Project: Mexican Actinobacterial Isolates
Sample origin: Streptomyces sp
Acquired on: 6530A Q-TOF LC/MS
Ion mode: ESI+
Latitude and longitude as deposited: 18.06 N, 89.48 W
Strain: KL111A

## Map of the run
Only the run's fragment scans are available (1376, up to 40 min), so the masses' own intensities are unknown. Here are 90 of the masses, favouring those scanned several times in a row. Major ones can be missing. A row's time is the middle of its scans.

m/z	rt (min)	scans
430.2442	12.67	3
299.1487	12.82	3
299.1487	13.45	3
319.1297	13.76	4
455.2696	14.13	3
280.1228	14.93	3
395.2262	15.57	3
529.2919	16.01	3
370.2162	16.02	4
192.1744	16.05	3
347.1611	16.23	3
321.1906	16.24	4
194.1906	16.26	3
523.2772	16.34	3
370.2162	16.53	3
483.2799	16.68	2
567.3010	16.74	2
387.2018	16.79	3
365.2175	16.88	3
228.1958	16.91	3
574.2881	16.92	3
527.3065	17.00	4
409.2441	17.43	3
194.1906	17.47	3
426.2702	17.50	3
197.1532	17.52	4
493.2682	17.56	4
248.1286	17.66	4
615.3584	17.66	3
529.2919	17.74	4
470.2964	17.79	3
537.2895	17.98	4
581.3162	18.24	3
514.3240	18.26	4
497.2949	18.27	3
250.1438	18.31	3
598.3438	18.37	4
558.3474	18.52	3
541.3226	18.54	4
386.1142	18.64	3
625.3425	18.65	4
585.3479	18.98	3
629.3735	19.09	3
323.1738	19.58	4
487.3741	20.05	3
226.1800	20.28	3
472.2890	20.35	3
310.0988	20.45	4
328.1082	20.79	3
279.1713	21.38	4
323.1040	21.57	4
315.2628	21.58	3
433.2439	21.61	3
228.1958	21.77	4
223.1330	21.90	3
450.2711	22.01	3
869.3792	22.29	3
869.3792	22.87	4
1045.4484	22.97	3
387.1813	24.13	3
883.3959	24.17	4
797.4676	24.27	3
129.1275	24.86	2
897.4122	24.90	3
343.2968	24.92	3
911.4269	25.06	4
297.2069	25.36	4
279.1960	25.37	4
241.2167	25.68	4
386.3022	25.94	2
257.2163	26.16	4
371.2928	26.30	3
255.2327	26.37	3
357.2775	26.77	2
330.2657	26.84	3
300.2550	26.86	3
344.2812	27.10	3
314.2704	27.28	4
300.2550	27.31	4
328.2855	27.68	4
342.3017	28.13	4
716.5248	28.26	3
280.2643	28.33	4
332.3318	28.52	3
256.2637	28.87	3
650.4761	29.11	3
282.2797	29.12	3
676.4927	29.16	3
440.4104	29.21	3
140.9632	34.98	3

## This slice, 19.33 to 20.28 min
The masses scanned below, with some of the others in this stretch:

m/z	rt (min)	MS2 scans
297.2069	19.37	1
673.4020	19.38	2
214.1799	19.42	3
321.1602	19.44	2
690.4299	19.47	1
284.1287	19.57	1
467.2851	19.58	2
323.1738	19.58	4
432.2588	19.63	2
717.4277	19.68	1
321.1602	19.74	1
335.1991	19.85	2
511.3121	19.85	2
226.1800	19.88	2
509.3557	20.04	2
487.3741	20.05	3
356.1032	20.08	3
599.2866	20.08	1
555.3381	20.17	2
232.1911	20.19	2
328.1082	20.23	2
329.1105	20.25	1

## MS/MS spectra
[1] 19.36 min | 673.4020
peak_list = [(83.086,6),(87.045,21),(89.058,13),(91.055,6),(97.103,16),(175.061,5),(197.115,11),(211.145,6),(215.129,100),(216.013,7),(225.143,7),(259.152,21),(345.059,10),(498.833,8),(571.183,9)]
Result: Small ions: 89.058 C4H9O2+, 87.045 C4H7O2+, 83.086 C6H11+.

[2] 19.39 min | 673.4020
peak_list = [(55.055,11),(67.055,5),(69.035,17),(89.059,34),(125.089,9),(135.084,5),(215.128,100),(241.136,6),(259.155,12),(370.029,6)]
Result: Small ions: 89.059 C4H9O2+, 55.055 C4H7+.

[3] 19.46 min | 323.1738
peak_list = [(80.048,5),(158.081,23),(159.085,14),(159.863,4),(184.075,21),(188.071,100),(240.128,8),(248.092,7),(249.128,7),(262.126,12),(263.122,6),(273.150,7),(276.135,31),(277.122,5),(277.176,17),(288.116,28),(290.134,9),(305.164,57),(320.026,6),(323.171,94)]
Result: Formula candidates: C18H24N2NaO2+ 0.10. Mass differences fit H2O to 305.164.

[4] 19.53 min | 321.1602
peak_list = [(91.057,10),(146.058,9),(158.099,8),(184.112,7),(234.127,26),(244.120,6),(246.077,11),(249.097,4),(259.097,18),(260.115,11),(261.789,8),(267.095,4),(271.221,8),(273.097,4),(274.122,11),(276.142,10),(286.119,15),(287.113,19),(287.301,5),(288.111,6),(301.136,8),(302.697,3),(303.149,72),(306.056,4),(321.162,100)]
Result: Tentative composition C20H21N2O2+. (p = 0.59).
Peak assignments: 146.058: C9H8NO+; 184.112: C13H14N+; 234.127: C17H16N+; 274.122: C19H16NO+; 286.119: C20H16NO+; 303.149: C20H19N2O+; 321.162: C20H21N2O2+ precursor

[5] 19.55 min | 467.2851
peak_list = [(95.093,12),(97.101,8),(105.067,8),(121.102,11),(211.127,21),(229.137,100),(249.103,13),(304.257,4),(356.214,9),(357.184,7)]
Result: Small ions: 121.102 C9H13+, 97.101 C7H13+.

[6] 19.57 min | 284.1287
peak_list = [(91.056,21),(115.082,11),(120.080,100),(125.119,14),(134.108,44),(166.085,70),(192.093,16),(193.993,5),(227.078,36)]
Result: [M+H]+ of C17H17NO3, probably O=C(Cc1ccccc1)NC(Cc1ccccc1)C(=O)O. (p = 0.87). Class: Carboxylic acids and derivatives.
Ranked candidates for C17H17NO3 [M+H]+: O=C(Cc1ccccc1)NC(Cc1ccccc1)C(=O)O, p=0.87; none of these, p=0.13
Peak assignments: 120.080: C8H10N+ phenylalanine immonium; 166.085: C9H12NO2+ (piece *NC(Cc1ccccc1)C(=O)O)

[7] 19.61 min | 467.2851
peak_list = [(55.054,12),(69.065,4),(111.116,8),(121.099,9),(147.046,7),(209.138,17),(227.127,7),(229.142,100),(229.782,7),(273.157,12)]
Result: Formula candidates: C27H39N4OS+ 0.13. Small ions: 111.116 C8H15+, 55.054 C4H7+.

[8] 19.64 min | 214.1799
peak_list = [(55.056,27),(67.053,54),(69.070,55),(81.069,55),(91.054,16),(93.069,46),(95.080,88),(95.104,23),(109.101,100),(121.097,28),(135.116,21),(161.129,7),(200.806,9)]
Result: Tentative composition C12H24NO2+. (p = 0.86).
Peak assignments: 55.056: C4H7+; 67.053: C5H7+; 69.070: C5H9+; 81.069: C6H9+; 91.054: C7H7+; 93.069: C7H9+; 109.101: C8H13+; 135.116: C10H15+

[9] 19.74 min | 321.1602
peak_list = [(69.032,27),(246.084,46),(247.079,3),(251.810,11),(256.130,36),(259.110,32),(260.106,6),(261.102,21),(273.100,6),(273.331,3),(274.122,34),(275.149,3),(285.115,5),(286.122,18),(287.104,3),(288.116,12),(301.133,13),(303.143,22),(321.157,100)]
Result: Tentative composition C20H21N2O2+. (p = 0.61).
Peak assignments: 69.032: C4H5O+; 256.130: C16H18NO2+; 259.110: C19H15O+; 260.106: C18H14NO+; 261.102: C17H13N2O+; 273.100: C18H13N2O+; 274.122: C19H16NO+; 286.122: C20H16NO+; 321.157: C20H21N2O2+ precursor

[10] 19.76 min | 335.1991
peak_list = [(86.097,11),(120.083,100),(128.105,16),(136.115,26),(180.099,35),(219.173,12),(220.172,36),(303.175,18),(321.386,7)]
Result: Formula candidates: C15H31N2O4S+ 0.13. Small ions: 86.097 C5H12N+.

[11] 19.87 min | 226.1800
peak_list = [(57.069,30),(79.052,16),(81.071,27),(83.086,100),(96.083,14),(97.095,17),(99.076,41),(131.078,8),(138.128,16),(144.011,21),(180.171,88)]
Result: Ion C13H24NO2+, likely [M+H]+ of C13H23NO2; structure open.

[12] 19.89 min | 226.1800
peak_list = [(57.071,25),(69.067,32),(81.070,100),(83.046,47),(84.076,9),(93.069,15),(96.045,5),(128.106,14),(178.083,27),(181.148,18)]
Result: Tentative composition C13H24NO2+. (p = 0.86).
Peak assignments: 57.071: C4H9+; 81.070: C6H9+; 93.069: C7H9+; 96.045: C5H6NO+; 128.106: C7H14NO+

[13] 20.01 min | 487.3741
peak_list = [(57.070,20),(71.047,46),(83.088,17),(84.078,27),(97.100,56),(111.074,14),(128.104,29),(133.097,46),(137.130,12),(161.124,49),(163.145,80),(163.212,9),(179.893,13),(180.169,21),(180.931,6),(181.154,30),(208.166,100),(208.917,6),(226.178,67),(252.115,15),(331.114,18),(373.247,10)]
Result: Tentative composition C26H51N2O6+. This scan alone may not settle the call. (p = 0.79).
Peak assignments: 57.070: C4H9+; 71.047: C4H7O+; 97.100: C7H13+; 133.097: C5H13N2O2+; 137.130: C10H17+; 163.145: C7H19N2O2+; 226.178: C13H24NO2+

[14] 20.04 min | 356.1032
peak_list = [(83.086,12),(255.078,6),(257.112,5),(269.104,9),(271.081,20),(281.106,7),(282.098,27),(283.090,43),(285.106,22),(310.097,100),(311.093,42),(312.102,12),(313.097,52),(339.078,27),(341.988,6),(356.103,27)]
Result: Tentative composition C21H14N3O3+. (p = 0.60).
Ranked candidates for C21H13N3O3 [M+H]+: O=C1NC(C(=O)O)c2c1c1c3ccccc3[nH]c1c1[nH]c3ccccc3c21, p=0.30; none of these, p=0.70
Peak assignments: 269.104: C19H13N2+; 281.106: C20H13N2+; 310.097: C20H12N3O+; 313.097: C20H13N2O2+; 339.078: C21H11N2O3+; 356.103: C21H14N3O3+ precursor

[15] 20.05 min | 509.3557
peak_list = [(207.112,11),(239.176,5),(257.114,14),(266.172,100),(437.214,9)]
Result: Tentative composition C26H50N2NaO6+. This ion alone may not settle the call. (p = 0.74)

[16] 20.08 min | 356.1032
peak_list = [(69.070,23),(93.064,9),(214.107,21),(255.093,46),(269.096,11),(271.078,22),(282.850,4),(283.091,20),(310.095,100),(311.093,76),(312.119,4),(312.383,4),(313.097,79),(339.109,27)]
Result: Mass differences fit HNCO to 313.097, CH2O2 to 310.095. Small ions: 69.070 C5H9+.

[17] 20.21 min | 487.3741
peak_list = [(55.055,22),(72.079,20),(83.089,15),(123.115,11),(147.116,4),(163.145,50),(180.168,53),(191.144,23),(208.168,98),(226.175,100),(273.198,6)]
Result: Tentative composition C26H51N2O6+. This scan alone may not settle the call. (p = 0.72).
Ranked candidates for C13H25NO3 [2M+H]+: 13-amino-13-oxotridecanoic acid, NC(=O)CCCCCCCCCCCC(=O)O (in silico), p=0.12; none of these, p=0.88
Peak assignments: 55.055: C4H7+; 72.079: C4H10N+; 123.115: C9H15+; 147.116: C11H15+; 163.145: C7H19N2O2+; 191.144: C13H19O+; 208.168: C13H22NO+

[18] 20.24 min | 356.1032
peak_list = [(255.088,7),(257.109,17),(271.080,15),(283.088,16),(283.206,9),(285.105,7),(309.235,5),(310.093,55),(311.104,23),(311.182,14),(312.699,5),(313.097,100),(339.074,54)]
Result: Tentative composition C21H14N3O3+. (p = 0.60).
Ranked candidates for C21H13N3O3 [M+H]+: O=C1NC(C(=O)O)c2c1c1c3ccccc3[nH]c1c1[nH]c3ccccc3c21, p=0.30; none of these, p=0.70
Peak assignments: 257.109: C18H13N2+; 283.088: C19H11N2O+; 285.105: C19H13N2O+; 310.093: C20H12N3O+; 313.097: C20H13N2O2+; 339.074: C21H11N2O3+

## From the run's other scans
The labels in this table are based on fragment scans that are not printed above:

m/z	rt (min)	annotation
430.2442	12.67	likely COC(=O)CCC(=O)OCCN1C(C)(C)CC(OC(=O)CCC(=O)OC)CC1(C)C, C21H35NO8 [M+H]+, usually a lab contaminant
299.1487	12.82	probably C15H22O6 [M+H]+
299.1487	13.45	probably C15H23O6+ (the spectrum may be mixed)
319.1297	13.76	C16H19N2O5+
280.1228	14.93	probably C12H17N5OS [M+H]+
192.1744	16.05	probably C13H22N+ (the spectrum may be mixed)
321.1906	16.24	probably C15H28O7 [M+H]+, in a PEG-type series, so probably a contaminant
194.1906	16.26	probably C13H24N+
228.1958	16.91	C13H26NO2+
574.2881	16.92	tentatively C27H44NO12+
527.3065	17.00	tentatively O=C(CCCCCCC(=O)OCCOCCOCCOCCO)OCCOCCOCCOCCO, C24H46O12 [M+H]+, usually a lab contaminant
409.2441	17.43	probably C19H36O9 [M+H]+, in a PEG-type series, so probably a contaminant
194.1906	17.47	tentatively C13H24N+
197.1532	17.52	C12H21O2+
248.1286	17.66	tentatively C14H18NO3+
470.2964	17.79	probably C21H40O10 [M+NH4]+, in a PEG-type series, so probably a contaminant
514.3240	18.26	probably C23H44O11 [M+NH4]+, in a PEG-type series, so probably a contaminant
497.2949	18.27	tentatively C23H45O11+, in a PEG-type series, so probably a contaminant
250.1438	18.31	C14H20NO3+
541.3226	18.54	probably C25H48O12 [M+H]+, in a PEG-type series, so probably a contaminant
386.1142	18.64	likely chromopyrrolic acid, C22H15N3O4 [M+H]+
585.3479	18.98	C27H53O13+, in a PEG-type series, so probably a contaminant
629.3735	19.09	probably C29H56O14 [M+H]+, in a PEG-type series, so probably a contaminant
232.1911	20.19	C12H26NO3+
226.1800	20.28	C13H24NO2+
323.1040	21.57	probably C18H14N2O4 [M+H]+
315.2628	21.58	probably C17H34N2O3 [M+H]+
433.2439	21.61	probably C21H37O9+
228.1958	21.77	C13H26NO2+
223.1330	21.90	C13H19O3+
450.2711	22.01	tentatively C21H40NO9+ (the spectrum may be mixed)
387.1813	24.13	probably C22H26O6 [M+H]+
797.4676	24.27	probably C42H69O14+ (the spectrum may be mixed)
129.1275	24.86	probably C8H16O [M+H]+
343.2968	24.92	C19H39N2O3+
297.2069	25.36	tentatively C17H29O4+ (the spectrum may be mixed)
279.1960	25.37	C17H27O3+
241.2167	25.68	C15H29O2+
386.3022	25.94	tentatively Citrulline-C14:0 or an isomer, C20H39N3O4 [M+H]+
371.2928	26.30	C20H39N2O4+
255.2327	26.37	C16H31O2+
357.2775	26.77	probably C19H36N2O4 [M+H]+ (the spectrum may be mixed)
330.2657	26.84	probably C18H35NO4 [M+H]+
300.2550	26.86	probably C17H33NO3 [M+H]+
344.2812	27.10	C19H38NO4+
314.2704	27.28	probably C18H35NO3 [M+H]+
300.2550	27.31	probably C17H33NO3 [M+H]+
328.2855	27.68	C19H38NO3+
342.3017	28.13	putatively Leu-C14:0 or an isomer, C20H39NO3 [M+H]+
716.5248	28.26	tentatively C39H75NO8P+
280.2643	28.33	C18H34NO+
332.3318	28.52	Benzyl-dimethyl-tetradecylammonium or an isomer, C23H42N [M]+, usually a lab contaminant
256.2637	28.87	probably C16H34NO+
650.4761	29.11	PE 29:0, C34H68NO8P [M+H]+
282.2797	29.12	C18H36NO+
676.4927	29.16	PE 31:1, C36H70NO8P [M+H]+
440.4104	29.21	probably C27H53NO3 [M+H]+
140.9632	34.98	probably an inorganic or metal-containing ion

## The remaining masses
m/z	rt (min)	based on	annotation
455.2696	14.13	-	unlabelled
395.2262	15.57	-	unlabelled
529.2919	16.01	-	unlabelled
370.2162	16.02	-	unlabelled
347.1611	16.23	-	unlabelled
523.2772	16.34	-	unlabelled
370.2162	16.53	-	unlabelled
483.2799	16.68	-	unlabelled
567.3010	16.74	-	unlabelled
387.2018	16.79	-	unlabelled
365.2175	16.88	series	probably an ethoxylated polymer, one of a series 44.026 Da apart in neutral mass
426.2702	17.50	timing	probably [M+NH4]+ of the molecule that gives 409.2441 (C19H36O9), in a PEG-type series, so probably a contaminant
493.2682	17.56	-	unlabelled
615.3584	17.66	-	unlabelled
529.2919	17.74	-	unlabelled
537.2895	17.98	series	probably an ethoxylated polymer, one of a series 44.026 Da apart in neutral mass
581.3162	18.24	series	probably an ethoxylated polymer, one of a series 44.026 Da apart in neutral mass
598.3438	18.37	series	probably an ethoxylated polymer, one of a series 44.026 Da apart in neutral mass
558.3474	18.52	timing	probably [M+NH4]+ of the molecule that gives 541.3226 (C25H48O12), in a PEG-type series, so probably a contaminant
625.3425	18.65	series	probably an ethoxylated polymer, one of a series 44.026 Da apart in neutral mass
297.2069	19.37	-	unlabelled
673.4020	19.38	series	probably an ethoxylated polymer, one of a series 44.026 Da apart in neutral mass
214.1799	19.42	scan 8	tentatively C12H24NO2+
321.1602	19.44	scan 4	tentatively C20H21N2O2+
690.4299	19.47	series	probably an ethoxylated polymer, one of a series 44.026 Da apart in neutral mass
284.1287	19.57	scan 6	likely O=C(Cc1ccccc1)NC(Cc1ccccc1)C(=O)O, C17H17NO3 [M+H]+
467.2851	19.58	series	probably an ethoxylated polymer, one of a series 44.026 Da apart in neutral mass
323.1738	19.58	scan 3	unlabelled
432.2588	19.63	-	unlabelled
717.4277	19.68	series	probably an ethoxylated polymer, one of a series 44.026 Da apart in neutral mass
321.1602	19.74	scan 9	tentatively C20H21N2O2+
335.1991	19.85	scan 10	unlabelled
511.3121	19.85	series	probably an ethoxylated polymer, one of a series 44.026 Da apart in neutral mass
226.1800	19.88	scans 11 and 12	probably C13H23NO2 [M+H]+
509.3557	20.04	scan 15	tentatively C26H50N2NaO6+
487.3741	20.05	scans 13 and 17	tentatively C26H51N2O6+
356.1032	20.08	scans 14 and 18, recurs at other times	tentatively C21H14N3O3+ (perhaps background, or a peak's tail)
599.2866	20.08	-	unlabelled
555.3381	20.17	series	probably an ethoxylated polymer, one of a series 44.026 Da apart in neutral mass
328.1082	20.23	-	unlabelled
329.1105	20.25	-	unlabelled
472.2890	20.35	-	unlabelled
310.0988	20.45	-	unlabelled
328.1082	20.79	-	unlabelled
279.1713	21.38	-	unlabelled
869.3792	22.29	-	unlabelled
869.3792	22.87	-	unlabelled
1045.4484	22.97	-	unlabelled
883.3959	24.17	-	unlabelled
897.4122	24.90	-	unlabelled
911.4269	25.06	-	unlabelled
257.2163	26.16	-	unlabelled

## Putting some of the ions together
- At 17.43 min, 2 masses probably come from one molecule, C19H36O9, in a PEG-type series, so probably a contaminant: 409.2441 [M+H]+ and 426.2702 [M+NH4]+.
- At 18.54 min, 2 masses probably come from one molecule, C25H48O12, in a PEG-type series, so probably a contaminant: 541.3226 [M+H]+ and 558.3474 [M+NH4]+.